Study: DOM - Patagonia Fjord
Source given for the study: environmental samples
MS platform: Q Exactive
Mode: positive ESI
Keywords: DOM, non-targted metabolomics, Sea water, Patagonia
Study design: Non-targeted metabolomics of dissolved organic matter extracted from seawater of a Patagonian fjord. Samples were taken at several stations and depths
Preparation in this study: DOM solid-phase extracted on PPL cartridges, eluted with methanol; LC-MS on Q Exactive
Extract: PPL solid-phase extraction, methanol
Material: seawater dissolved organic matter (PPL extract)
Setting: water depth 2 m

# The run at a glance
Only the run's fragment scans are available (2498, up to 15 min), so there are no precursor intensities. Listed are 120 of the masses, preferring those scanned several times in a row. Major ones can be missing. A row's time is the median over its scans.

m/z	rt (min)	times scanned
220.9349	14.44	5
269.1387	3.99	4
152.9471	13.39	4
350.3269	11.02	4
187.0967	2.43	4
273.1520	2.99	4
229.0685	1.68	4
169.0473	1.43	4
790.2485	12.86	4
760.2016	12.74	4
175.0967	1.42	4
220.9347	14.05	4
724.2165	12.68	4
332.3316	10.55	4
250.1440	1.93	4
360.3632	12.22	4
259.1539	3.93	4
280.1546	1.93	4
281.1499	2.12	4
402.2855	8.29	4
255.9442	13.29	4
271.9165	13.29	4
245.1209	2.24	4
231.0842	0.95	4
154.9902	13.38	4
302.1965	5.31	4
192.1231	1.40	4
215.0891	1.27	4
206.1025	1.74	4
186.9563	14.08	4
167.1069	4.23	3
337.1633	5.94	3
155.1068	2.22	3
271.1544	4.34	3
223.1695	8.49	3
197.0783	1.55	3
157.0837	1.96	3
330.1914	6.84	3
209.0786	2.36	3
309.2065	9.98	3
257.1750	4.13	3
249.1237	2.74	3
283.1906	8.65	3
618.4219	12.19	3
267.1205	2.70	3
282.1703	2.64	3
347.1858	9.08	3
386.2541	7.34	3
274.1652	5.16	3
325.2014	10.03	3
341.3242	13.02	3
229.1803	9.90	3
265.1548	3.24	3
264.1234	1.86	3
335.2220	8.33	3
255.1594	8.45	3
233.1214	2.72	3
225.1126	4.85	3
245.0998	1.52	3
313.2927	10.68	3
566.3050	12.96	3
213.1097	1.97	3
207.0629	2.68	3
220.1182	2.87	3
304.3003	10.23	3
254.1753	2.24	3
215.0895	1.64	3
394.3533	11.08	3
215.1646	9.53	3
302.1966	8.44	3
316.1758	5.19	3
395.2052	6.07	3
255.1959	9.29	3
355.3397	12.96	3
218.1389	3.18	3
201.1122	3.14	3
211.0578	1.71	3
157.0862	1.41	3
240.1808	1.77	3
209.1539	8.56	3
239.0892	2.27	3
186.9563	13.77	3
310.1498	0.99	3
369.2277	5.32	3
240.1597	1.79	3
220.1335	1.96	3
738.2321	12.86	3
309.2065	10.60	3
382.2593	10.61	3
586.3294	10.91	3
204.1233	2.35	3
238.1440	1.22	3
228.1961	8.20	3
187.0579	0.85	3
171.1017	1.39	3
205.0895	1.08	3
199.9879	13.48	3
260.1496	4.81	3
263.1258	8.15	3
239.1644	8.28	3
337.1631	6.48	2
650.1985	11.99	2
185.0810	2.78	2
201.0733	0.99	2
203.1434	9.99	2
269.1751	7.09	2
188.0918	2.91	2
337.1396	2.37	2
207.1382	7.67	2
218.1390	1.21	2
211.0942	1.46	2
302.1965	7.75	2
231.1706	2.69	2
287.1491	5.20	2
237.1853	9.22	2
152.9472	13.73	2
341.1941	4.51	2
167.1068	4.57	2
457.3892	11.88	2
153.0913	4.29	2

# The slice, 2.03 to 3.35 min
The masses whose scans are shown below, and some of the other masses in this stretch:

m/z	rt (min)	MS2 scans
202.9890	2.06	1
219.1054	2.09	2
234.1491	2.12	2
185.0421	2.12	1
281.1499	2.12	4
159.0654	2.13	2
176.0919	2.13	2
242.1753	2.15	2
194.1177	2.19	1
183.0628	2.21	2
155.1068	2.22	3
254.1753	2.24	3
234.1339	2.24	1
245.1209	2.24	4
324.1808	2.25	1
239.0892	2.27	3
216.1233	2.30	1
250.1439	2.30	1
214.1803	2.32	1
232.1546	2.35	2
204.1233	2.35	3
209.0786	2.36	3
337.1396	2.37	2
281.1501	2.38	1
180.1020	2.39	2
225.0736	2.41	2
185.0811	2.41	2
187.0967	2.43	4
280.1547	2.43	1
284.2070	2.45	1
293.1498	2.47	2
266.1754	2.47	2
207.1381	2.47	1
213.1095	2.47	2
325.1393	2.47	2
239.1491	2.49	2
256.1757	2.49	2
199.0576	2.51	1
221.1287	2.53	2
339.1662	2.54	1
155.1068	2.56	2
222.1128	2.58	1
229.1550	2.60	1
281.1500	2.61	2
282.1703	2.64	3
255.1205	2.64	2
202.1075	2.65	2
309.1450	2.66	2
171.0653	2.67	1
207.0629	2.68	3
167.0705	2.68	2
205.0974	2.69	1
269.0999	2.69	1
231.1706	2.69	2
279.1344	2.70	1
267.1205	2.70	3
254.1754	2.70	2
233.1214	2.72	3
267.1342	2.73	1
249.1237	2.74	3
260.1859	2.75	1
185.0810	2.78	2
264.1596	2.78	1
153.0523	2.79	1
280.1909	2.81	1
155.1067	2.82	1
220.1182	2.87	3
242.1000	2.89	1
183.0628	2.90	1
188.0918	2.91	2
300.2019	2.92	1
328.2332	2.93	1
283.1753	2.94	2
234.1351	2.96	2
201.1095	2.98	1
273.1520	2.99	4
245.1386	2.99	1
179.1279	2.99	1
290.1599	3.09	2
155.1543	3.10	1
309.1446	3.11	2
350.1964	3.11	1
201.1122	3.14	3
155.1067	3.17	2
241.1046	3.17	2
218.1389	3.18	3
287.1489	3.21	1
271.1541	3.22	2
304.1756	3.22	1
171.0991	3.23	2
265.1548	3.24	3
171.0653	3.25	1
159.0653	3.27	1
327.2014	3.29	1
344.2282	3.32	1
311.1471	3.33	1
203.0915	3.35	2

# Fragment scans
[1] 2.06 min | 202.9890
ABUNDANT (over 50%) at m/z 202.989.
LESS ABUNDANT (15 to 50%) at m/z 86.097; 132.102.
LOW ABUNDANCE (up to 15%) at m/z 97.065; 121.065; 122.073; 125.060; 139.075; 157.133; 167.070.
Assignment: No confident formula. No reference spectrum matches.

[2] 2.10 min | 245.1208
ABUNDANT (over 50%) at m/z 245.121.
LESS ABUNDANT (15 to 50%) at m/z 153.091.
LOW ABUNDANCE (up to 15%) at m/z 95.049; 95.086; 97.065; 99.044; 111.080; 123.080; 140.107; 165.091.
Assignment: By mass alone: 111.080 C7H11O+, 99.044 C5H7O2+, 97.065 C6H9O+, 95.086 C7H11+, 95.049 C6H7O+. No confident formula. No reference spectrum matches.

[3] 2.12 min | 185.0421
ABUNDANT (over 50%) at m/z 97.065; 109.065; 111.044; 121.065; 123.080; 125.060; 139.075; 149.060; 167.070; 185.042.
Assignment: Best ion formula, uncertain: C6H10NaO5+. This spectrum alone may not be enough to confirm it. Some main peaks are unassigned, so the spectrum may be mixed.

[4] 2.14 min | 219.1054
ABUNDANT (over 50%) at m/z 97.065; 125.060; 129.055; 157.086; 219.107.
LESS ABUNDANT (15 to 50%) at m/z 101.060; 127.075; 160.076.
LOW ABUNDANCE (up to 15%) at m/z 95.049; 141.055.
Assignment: Ranked ion formulas (unconfirmed): C10H19O3S+ 0.60. If C10H19O3S+: assigned ions: 157.086 C8H13O3+, 141.055 C7H9O3+, 129.055 C6H9O3+, 127.075 C7H11O2+, 125.060 C7H9O2+, 101.060 C5H9O2+, 97.065 C6H9O+, 95.049 C6H7O+. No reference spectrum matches.

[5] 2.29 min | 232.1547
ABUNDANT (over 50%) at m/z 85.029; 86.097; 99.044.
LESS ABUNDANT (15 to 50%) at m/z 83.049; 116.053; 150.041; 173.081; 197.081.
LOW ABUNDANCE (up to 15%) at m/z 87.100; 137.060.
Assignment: Ion formula C11H22NO4+; adduct and structure open.
Peak formulas, by exact mass:
- 173.081 C8H13O4+
- 137.060 C8H9O2+
- 99.044 C5H7O2+
- 86.097 C5H12N+
- 85.029 C4H5O2+
- 83.049 C5H7O+

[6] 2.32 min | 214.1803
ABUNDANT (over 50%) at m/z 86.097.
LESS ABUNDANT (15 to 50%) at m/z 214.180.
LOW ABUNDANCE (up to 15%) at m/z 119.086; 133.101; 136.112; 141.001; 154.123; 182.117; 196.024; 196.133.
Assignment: C12H24NO2+; most likely C12H23NO2 as [M+H]+. No structure assigned.
Peak formulas, by exact mass:
- 214.180 C12H24NO2+ (precursor)
- 86.097 C5H12N+

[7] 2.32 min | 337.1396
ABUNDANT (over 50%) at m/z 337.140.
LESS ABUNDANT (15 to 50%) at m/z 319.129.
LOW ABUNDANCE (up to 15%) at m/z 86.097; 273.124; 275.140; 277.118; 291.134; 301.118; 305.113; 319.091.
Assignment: C16H21N2O6+; most likely C16H20N2O6 as [M+H]+. No structure assigned.
Peak formulas, by exact mass:
- 337.140 C16H21N2O6+ (precursor)
- 319.129 C16H19N2O5+
- 305.113 C15H17N2O5+
- 301.118 C16H17N2O4+
- 291.134 C15H19N2O4+
- 277.118 C14H17N2O4+
- 275.140 C15H19N2O3+
- 273.124 C15H17N2O3+
- 86.097 C5H12N+

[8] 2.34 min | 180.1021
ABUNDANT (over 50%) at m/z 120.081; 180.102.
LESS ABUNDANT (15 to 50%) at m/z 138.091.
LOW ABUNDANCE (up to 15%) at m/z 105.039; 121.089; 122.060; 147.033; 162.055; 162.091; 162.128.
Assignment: Ion formula C10H14NO2+; adduct and structure open.
Peak formulas, by exact mass:
- 180.102 C10H14NO2+ (precursor)
- 162.091 C10H12NO+
- 138.091 C8H12NO+
- 120.081 C8H10N+

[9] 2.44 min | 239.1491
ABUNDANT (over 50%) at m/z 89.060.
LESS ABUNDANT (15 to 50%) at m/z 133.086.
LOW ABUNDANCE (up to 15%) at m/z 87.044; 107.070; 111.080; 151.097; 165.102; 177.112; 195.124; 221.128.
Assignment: Ion formula C10H23O6+; adduct and structure open. May be an in-source fragment.
Peak formulas, by exact mass:
- 177.112 C8H17O4+
- 89.060 C4H9O2+

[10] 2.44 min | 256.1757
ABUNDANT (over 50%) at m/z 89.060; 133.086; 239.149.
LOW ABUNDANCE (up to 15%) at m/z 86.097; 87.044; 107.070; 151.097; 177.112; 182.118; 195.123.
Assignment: [M+NH4]+ of C10H22O6: pentaethylene glycol, OCCOCCOCCOCCOCCO.
Peak formulas, by exact mass:
- 239.149 C10H23O6+
- 195.123 C8H19O5+
- 177.112 C8H17O4+
- 151.097 C6H15O4+
- 89.060 C4H9O2+
Candidates for C10H22O6 [M+NH4]+, with the chance of each:
- 0.91 pentaethylene glycol, OCCOCCOCCOCCOCCO
- 0.09 something else

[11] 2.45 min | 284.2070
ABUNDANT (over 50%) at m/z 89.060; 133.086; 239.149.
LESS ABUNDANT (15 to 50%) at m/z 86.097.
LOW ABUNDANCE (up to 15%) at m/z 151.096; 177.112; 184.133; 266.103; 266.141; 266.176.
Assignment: Ion formula C12H30NO6+; adduct and structure open. Likely class: Organooxygen compounds.
Peak formulas, by exact mass:
- 239.149 C10H23O6+
- 184.133 C10H18NO2+
- 151.096 C6H15O4+
- 89.060 C4H9O2+

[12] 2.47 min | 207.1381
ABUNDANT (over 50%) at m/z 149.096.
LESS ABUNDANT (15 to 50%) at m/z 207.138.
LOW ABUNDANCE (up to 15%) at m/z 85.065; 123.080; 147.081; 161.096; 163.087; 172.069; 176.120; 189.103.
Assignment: Ion formula C13H19O2+; adduct and structure open.

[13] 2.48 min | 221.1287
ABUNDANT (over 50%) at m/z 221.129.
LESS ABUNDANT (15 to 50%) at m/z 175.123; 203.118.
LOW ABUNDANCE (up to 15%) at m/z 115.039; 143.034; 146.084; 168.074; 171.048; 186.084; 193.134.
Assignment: C12H17N2O2+; most likely C12H16N2O2 as [M+H]+. No structure assigned.
Peak formulas, by exact mass:
- 221.129 C12H17N2O2+ (precursor)
- 203.118 C12H15N2O+
- 193.134 C11H17N2O+
- 175.123 C11H15N2+
- 146.084 C9H10N2+•

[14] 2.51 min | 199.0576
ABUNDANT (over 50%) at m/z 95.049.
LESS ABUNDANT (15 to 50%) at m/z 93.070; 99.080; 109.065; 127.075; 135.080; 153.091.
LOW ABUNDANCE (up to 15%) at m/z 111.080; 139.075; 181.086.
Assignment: Best ion formula, uncertain: C7H12NaO5+. This spectrum alone may not be enough to confirm it.
Peak formulas, by exact mass:
- 95.049 C6H7O+

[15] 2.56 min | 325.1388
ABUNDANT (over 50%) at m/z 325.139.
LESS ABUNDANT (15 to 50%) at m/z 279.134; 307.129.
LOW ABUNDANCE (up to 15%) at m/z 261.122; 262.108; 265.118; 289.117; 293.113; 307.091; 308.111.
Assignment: Ion formula C15H21N2O6+; adduct and structure open.
Peak formulas, by exact mass:
- 325.139 C15H21N2O6+ (precursor)
- 307.129 C15H19N2O5+
- 293.113 C14H17N2O5+
- 279.134 C14H19N2O4+
- 265.118 C13H17N2O4+
- 262.108 C14H16NO4+

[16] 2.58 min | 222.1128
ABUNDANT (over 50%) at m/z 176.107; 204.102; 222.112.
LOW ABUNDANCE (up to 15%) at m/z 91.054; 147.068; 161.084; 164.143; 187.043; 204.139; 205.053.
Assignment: Level 3: related to the [M+H]+ ion of 5-Methylmellein, Cc1ccc(O)c2c1CC(C)OC2=O, with +CH3N (+29.0265 Da). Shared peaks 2, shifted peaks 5. That gives C12H15NO3 ([M+H]+). The scaffold is a hypothesis.
Peak formulas, by exact mass:
- 222.112 C12H16NO3+ (precursor)
- 204.102 C12H14NO2+
- 176.107 C11H14NO+
- 161.084 C10H11NO+•
- 91.054 C7H7+

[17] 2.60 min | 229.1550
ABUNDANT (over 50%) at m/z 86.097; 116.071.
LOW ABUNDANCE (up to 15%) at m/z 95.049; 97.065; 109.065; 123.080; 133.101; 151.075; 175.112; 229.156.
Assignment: C11H21N2O3+; most likely C11H20N2O3 as [M+H]+. No structure assigned.
Peak formulas, by exact mass:
- 229.156 C11H21N2O3+ (precursor)
- 151.075 C9H11O2+
- 116.071 C5H10NO2+
- 109.065 C7H9O+
- 97.065 C6H9O+
- 95.049 C6H7O+
- 86.097 C5H12N+
Candidates for C11H20N2O3 [M+H]+, with the chance of each:
- 0.27 H-Ile-Pro-OH, CCC(C)C(N)C(=O)N1CCCC1C(=O)O
- 0.17 Leucylproline, CC(C)CC(N)C(=O)N1CCCC1C(=O)O
- 0.56 something else

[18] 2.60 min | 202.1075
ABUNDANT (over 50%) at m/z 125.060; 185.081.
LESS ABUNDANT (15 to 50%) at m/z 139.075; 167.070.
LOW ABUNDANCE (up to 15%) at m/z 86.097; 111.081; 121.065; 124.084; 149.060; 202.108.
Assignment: C9H16NO4+; most likely C9H12O4 as [M+NH4]+. No structure assigned.
Peak formulas, by exact mass:
- 202.108 C9H16NO4+ (precursor)
- 185.081 C9H13O4+
- 167.070 C9H11O3+
- 149.060 C9H9O2+
- 139.075 C8H11O2+
- 125.060 C7H9O2+
- 121.065 C8H9O+
- 111.081 C7H11O+
Candidates for C9H12O4 [M+NH4]+, with the chance of each:
- 0.04 CC1(C2CCC(=O)O2)CCC(=O)O1 (in silico)
- 0.04 Buergerinin G, CC12CC3OC(=O)CC3(CCO1)O2
- 0.03 3-(3-acetyl-2-oxooxolan-3-yl)propanal, CC(=O)C1(CCC=O)CCOC1=O
- 0.89 something else

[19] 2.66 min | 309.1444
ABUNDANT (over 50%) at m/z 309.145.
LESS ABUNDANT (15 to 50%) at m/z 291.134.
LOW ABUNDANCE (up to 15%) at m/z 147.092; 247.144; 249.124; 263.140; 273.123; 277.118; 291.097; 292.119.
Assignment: Ion formula C15H21N2O5+; adduct and structure open.
Peak formulas, by exact mass:
- 309.145 C15H21N2O5+ (precursor)
- 292.119 C15H18NO5+
- 291.134 C15H19N2O4+
- 277.118 C14H17N2O4+
- 273.123 C15H17N2O3+
- 263.140 C14H19N2O3+
- 247.144 C14H19N2O2+
- 147.092 C9H11N2+

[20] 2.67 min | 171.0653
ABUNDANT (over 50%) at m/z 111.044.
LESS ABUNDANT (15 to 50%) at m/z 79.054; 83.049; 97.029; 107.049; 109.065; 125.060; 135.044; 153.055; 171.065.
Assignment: Ion formula C8H11O4+; adduct and structure open.
Peak formulas, by exact mass:
- 171.065 C8H11O4+ (precursor)
- 153.055 C8H9O3+
- 135.044 C8H7O2+
- 125.060 C7H9O2+
- 111.044 C6H7O2+
- 109.065 C7H9O+
- 107.049 C7H7O+
- 97.029 C5H5O2+
- 83.049 C5H7O+
- 79.054 C6H7+

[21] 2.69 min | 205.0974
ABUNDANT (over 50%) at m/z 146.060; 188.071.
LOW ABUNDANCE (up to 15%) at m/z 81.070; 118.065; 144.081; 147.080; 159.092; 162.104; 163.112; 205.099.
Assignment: Level 2: Tryptophan | C11H12N2O2 | [M+H]+ | NC(Cc1c[nH]c2ccccc12)C(=O)O The spectrum does not separate it from O=C(O)CNCc1c[nH]c2ccccc12.
Peak formulas, by exact mass:
- 205.099 C11H13N2O2+ (precursor)
- 188.071 C11H10NO2+
- 159.092 C10H11N2+
- 146.060 C9H8NO+
- 144.081 C10H10N+
- 118.065 C8H8N+

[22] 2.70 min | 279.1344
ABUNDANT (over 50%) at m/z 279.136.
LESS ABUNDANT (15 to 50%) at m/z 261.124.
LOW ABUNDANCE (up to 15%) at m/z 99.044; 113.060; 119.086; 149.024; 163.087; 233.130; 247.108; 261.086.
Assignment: C14H19N2O4+; most likely C14H18N2O4 as [M+H]+. No structure assigned.
Peak formulas, by exact mass:
- 279.136 C14H19N2O4+ (precursor)
- 261.124 C14H17N2O3+
- 247.108 C13H15N2O3+
- 163.087 C9H11N2O+
- 149.024 C8H5O3+
- 119.086 C9H11+
- 113.060 C6H9O2+
- 99.044 C5H7O2+

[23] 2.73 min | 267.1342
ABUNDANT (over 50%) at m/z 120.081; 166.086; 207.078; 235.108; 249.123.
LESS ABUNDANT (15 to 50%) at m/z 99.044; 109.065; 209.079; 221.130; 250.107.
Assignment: C13H19N2O4+; most likely C13H18N2O4 as [M+H]+. No structure assigned.
Peak formulas, by exact mass:
- 250.107 C13H16NO4+
- 249.123 C13H17N2O3+
- 235.108 C12H15N2O3+
- 166.086 C9H12NO2+
- 120.081 C8H10N+
- 109.065 C7H9O+
- 99.044 C5H7O2+
Candidates for C13H18N2O4 [M+H]+, with the chance of each:
- 0.15 COCC(N)C(=O)NC(Cc1ccccc1)C(=O)O
- 0.11 H-Thr-Phe-OH, CC(O)C(N)C(=O)NC(Cc1ccccc1)C(=O)O
- 0.74 something else

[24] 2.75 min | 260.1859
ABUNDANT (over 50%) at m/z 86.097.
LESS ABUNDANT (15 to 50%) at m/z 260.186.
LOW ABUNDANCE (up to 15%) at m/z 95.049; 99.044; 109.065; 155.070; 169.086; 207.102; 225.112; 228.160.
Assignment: Best ion formula, uncertain: C13H26NO4+.
Peak formulas, by exact mass:
- 260.186 C13H26NO4+ (precursor)
- 109.065 C7H9O+
- 86.097 C5H12N+

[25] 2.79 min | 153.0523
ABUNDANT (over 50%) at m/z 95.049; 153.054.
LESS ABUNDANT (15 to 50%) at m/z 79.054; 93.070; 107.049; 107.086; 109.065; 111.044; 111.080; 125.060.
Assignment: By mass alone: 111.044 C6H7O2+. No confident formula. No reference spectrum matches.

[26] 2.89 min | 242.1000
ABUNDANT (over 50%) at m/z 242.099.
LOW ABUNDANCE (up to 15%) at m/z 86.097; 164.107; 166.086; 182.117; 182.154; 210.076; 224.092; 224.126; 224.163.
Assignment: Best ion formula, uncertain: C9H17NNaO5+.

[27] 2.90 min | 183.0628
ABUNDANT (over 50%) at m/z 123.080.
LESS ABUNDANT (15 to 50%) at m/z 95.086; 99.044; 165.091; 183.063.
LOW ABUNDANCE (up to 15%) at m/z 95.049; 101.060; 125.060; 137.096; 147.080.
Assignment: By mass alone: 101.060 C5H9O2+, 99.044 C5H7O2+. No confident formula. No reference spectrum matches.

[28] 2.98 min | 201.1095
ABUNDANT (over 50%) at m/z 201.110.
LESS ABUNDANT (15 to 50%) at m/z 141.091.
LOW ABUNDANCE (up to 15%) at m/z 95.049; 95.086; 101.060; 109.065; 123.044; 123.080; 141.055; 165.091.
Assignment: Best ion formula, uncertain: C6H13N6O2+. Another ion of the same compound would help confirm this.

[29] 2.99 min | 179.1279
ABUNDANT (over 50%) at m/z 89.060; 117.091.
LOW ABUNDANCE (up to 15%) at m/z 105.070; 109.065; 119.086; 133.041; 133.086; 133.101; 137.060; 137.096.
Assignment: Tentatively 2-[2-(2-Ethoxyethoxy)ethoxy]ethanol, CCOCCOCCOCCO or a related isomer (C8H18O4, [M+H]+). Likely class: Organooxygen compounds.
Peak formulas, by exact mass:
- 117.091 C6H13O2+
- 89.060 C4H9O2+
Candidates for C8H18O4 [M+H]+, with the chance of each:
- 0.28 2-[2-(2-Ethoxyethoxy)ethoxy]ethanol, CCOCCOCCOCCO
- 0.72 something else

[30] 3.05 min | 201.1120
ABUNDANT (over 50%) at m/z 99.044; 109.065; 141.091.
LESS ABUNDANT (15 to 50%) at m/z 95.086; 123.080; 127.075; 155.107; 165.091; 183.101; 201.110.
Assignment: Level 3: related to the [M+H-H2O]+ ion of 3-hydroxy-4-decenoic acid, CCCCCC=CC(O)CC(=O)O, with +O2 (+31.9898 Da). (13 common, 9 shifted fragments) Ion formula C10H17O4+. Treat the relationship as a lead only.
Peak formulas, by exact mass:
- 183.101 C10H15O3+
- 165.091 C10H13O2+
- 155.107 C9H15O2+
- 141.091 C8H13O2+
- 127.075 C7H11O2+
- 109.065 C7H9O+
- 99.044 C5H7O2+
- 95.086 C7H11+

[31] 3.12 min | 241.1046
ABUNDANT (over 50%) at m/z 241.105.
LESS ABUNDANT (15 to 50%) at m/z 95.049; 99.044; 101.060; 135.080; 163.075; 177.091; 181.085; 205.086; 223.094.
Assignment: Ion formula C10H18NaO5+; adduct and structure open. Another ion of the same compound would help confirm this.
Peak formulas, by exact mass:
- 241.105 C10H18NaO5+ (precursor)
- 223.094 C10H16NaO4+
- 181.085 C10H13O3+
- 163.075 C10H11O2+
- 101.060 C5H9O2+
- 99.044 C5H7O2+
- 95.049 C6H7O+

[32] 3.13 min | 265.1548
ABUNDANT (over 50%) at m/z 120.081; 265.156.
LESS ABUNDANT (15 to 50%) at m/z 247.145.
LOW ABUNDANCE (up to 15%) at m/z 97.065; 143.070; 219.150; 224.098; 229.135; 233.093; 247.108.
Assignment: Ion formula C14H21N2O3+; adduct and structure open.
Peak formulas, by exact mass:
- 265.156 C14H21N2O3+ (precursor)
- 247.145 C14H19N2O2+
- 143.070 C7H11O3+
- 120.081 C8H10N+
- 97.065 C6H9O+

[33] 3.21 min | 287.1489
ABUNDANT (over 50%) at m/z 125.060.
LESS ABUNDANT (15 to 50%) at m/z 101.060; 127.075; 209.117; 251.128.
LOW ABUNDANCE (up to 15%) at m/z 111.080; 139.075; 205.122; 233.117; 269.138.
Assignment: Ion formula C14H23O6+; adduct and structure open.
Peak formulas, by exact mass:
- 269.138 C14H21O5+
- 251.128 C14H19O4+
- 233.117 C14H17O3+
- 209.117 C12H17O3+
- 205.122 C13H17O2+
- 139.075 C8H11O2+
- 127.075 C7H11O2+
- 125.060 C7H9O2+
- 111.080 C7H11O+
- 101.060 C5H9O2+

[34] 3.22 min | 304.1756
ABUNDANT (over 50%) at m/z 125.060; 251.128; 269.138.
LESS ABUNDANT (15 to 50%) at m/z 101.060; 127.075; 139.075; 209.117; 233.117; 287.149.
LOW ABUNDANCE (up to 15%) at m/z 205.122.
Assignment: Ion formula C14H26NO6+; adduct and structure open.
Peak formulas, by exact mass:
- 287.149 C14H23O6+
- 269.138 C14H21O5+
- 251.128 C14H19O4+
- 233.117 C14H17O3+
- 209.117 C12H17O3+
- 205.122 C13H17O2+
- 139.075 C8H11O2+
- 127.075 C7H11O2+
- 125.060 C7H9O2+
- 101.060 C5H9O2+

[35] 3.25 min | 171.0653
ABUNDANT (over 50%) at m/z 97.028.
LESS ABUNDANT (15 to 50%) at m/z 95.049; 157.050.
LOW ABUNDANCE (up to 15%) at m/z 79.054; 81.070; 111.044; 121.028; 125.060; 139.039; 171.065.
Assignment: Ion formula C8H11O4+; adduct and structure open.
Peak formulas, by exact mass:
- 171.065 C8H11O4+ (precursor)
- 157.050 C7H9O4+
- 139.039 C7H7O3+
- 125.060 C7H9O2+
- 121.028 C7H5O2+
- 111.044 C6H7O2+
- 97.028 C5H5O2+
- 95.049 C6H7O+
- 81.070 C6H9+
- 79.054 C6H7+

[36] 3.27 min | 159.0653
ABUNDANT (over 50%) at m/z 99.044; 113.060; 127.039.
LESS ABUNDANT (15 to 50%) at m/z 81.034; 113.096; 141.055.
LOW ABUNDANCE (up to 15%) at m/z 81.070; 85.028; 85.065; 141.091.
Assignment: Ion formula C7H11O4+; adduct and structure open.
Peak formulas, by exact mass:
- 141.055 C7H9O3+
- 127.039 C6H7O3+
- 113.060 C6H9O2+
- 99.044 C5H7O2+
- 81.034 C5H5O+

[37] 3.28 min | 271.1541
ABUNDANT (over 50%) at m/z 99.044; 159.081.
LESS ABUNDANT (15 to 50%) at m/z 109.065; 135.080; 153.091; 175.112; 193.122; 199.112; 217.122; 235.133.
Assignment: Ion formula C14H23O5+; adduct and structure open.
Peak formulas, by exact mass:
- 235.133 C14H19O3+
- 217.122 C14H17O2+
- 199.112 C14H15O+
- 193.122 C12H17O2+
- 175.112 C12H15O+
- 159.081 C11H11O+
- 153.091 C9H13O2+
- 109.065 C7H9O+
- 99.044 C5H7O2+

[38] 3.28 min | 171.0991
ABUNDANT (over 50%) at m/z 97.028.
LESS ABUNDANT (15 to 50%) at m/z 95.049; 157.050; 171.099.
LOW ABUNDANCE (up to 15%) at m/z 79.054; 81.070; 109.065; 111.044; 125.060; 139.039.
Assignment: Best ion formula, uncertain: C7H16NaO3+. Another ion of the same compound would help confirm this. Some main peaks are unassigned, so the spectrum may be mixed.

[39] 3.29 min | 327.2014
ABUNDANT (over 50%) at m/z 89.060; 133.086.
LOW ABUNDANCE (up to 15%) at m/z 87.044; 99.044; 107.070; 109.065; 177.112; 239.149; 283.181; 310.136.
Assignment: Tentatively heptaethylene glycol, OCCOCCOCCOCCOCCOCCOCCO or a related isomer (C14H30O8, [M+H]+).
Peak formulas, by exact mass:
- 177.112 C8H17O4+
- 89.060 C4H9O2+
Candidates for C14H30O8 [M+H]+, with the chance of each:
- 0.14 heptaethylene glycol, OCCOCCOCCOCCOCCOCCOCCO
- 0.86 something else

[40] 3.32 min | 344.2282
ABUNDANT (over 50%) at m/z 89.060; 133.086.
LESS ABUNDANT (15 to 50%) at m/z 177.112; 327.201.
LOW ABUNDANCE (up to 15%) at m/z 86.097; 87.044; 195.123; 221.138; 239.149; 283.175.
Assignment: Elutes with scan 39, and together they fit one molecule, C14H30O8, as [M+H]+ there and [M+NH4]+ here. [M+NH4]+ of C14H30O8: heptaethylene glycol, OCCOCCOCCOCCOCCOCCOCCO. Likely class: Organooxygen compounds.
Peak formulas, by exact mass:
- 327.201 C14H31O8+
- 177.112 C8H17O4+
- 89.060 C4H9O2+
Candidates for C14H30O8 [M+NH4]+, with the chance of each:
- 0.96 heptaethylene glycol, OCCOCCOCCOCCOCCOCCOCCO
- 0.04 something else

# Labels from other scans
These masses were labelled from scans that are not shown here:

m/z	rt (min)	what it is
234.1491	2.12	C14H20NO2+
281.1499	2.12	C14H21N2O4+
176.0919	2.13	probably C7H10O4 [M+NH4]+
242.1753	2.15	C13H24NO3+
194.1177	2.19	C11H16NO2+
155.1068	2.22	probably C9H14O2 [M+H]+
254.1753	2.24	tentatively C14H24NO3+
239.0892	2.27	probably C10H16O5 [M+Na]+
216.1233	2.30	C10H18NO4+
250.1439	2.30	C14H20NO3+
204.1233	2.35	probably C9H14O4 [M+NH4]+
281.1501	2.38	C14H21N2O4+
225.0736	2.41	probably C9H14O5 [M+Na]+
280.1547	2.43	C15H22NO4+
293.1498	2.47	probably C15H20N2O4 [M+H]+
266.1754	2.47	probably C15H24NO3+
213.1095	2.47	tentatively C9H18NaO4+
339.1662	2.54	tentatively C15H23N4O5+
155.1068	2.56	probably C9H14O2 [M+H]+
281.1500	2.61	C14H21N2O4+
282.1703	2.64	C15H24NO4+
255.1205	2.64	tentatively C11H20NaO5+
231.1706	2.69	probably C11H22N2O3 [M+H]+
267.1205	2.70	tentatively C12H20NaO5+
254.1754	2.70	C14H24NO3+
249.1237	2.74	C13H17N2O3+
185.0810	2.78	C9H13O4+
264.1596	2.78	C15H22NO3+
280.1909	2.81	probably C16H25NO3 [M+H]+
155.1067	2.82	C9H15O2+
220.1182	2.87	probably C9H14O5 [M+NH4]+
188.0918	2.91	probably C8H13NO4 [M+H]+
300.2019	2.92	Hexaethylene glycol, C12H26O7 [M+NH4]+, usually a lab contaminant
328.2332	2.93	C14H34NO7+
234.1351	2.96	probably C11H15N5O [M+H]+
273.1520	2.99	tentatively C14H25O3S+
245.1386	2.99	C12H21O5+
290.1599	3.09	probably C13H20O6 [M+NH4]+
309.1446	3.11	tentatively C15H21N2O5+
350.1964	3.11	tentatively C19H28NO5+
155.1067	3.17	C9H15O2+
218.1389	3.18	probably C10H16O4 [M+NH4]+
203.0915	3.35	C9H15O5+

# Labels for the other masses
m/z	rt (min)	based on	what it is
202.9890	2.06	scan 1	unknown
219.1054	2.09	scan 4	unknown
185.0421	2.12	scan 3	tentatively C6H10NaO5+ (the spectrum may be mixed)
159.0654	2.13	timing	probably [M+H]+ of the molecule that gives 176.0919 (C7H10O4)
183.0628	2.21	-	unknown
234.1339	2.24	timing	probably [M+NH4]+ of the molecule that gives 239.0892 (C10H16O5)
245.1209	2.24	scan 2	unknown
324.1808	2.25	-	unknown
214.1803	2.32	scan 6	probably C12H23NO2 [M+H]+
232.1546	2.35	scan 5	C11H22NO4+
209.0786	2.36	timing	probably [M+Na]+ of the molecule that gives 204.1233 (C9H14O4)
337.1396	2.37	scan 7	probably C16H20N2O6 [M+H]+
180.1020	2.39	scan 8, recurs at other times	C10H14NO2+ (perhaps background, or a peak's tail)
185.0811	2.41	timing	probably [M+H-H2O]+ of the molecule that gives 225.0736 (C9H14O5)
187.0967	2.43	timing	probably [M+H]+ of the molecule that gives 204.1233 (C9H14O4)
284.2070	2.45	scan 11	C12H30NO6+
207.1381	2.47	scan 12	C13H19O2+
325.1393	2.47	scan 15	C15H21N2O6+
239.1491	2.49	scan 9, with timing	probably [M+H]+ of the molecule that gives 256.1757 (pentaethylene glycol), usually a lab contaminant
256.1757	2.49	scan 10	pentaethylene glycol, C10H22O6 [M+NH4]+, usually a lab contaminant
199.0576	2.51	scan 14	tentatively C7H12NaO5+
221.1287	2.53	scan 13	probably C12H16N2O2 [M+H]+
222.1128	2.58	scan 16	probably C12H15NO3 [M+H]+
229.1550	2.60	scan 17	probably C11H20N2O3 [M+H]+
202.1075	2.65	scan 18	probably C9H12O4 [M+NH4]+
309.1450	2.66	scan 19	C15H21N2O5+
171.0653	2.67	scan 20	C8H11O4+
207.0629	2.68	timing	probably [M+Na]+ of the molecule that gives 202.1075 (C9H12O4)
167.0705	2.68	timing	probably [M+H-H2O]+ of the molecule that gives 202.1075 (C9H12O4)
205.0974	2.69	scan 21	putatively Tryptophan or an isomer, C11H12N2O2 [M+H]+
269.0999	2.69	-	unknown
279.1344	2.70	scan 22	probably C14H18N2O4 [M+H]+
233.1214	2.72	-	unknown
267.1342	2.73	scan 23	probably C13H18N2O4 [M+H]+
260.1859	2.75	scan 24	tentatively C13H26NO4+
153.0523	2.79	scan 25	unknown
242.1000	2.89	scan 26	tentatively C9H17NNaO5+
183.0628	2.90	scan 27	unknown
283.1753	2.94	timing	probably [M+H]+ of the molecule that gives 300.2019 (Hexaethylene glycol), usually a lab contaminant
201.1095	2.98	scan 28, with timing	tentatively C6H13N6O2+, though it may just be [M+Na]+ of the molecule that gives 179.1279 (tentatively 2-[2-(2-Ethoxyethoxy)ethoxy]ethanol or an isomer), usually a lab contaminant
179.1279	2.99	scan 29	tentatively 2-[2-(2-Ethoxyethoxy)ethoxy]ethanol or an isomer, C8H18O4 [M+H]+, usually a lab contaminant
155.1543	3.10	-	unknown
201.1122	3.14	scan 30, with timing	probably [M+H]+ of the molecule that gives 218.1389 (C10H16O4)
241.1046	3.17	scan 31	probably C10H18NaO5+
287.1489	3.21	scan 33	C14H23O6+
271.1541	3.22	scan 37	C14H23O5+
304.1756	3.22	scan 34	C14H26NO6+
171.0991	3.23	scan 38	tentatively C7H16NaO3+ (the spectrum may be mixed)
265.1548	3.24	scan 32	C14H21N2O3+
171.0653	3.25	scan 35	C8H11O4+
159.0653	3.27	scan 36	C7H11O4+
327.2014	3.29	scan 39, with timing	probably [M+H]+ of the molecule that gives 344.2282 (heptaethylene glycol), usually a lab contaminant
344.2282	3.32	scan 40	heptaethylene glycol, C14H30O8 [M+NH4]+, usually a lab contaminant
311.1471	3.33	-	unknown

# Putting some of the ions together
- At 2.13 min, 2 masses probably come from one molecule, C7H10O4: 176.0919 [M+NH4]+ and 159.0654 [M+H]+.
- At 2.27 min, 2 masses probably come from one molecule, C10H16O5: 239.0892 [M+Na]+ and 234.1339 [M+NH4]+.
- At 2.35 min, 3 masses probably come from one molecule, C9H14O4: 204.1233 [M+NH4]+, 187.0967 [M+H]+ and 209.0786 [M+Na]+.
- At 2.41 min, 2 masses probably come from one molecule, C9H14O5: 225.0736 [M+Na]+ and 185.0811 [M+H-H2O]+.
- At 2.49 min, 2 masses probably come from one molecule, pentaethylene glycol (C10H22O6), usually a lab contaminant: 256.1757 [M+NH4]+ and 239.1491 [M+H]+.
- At 2.65 min, 3 masses probably come from one molecule, C9H12O4: 202.1075 [M+NH4]+, 207.0629 [M+Na]+ and 167.0705 [M+H-H2O]+.
- At 2.92 min, 2 masses probably come from one molecule, Hexaethylene glycol (C12H26O7), usually a lab contaminant: 300.2019 [M+NH4]+ and 283.1753 [M+H]+.
- At 3.18 min, 2 masses probably come from one molecule, C10H16O4: 218.1389 [M+NH4]+ and 201.1122 [M+H]+.
- At 3.32 min, 2 masses probably come from one molecule, heptaethylene glycol (C14H30O8), usually a lab contaminant: 344.2282 [M+NH4]+ and 327.2014 [M+H]+.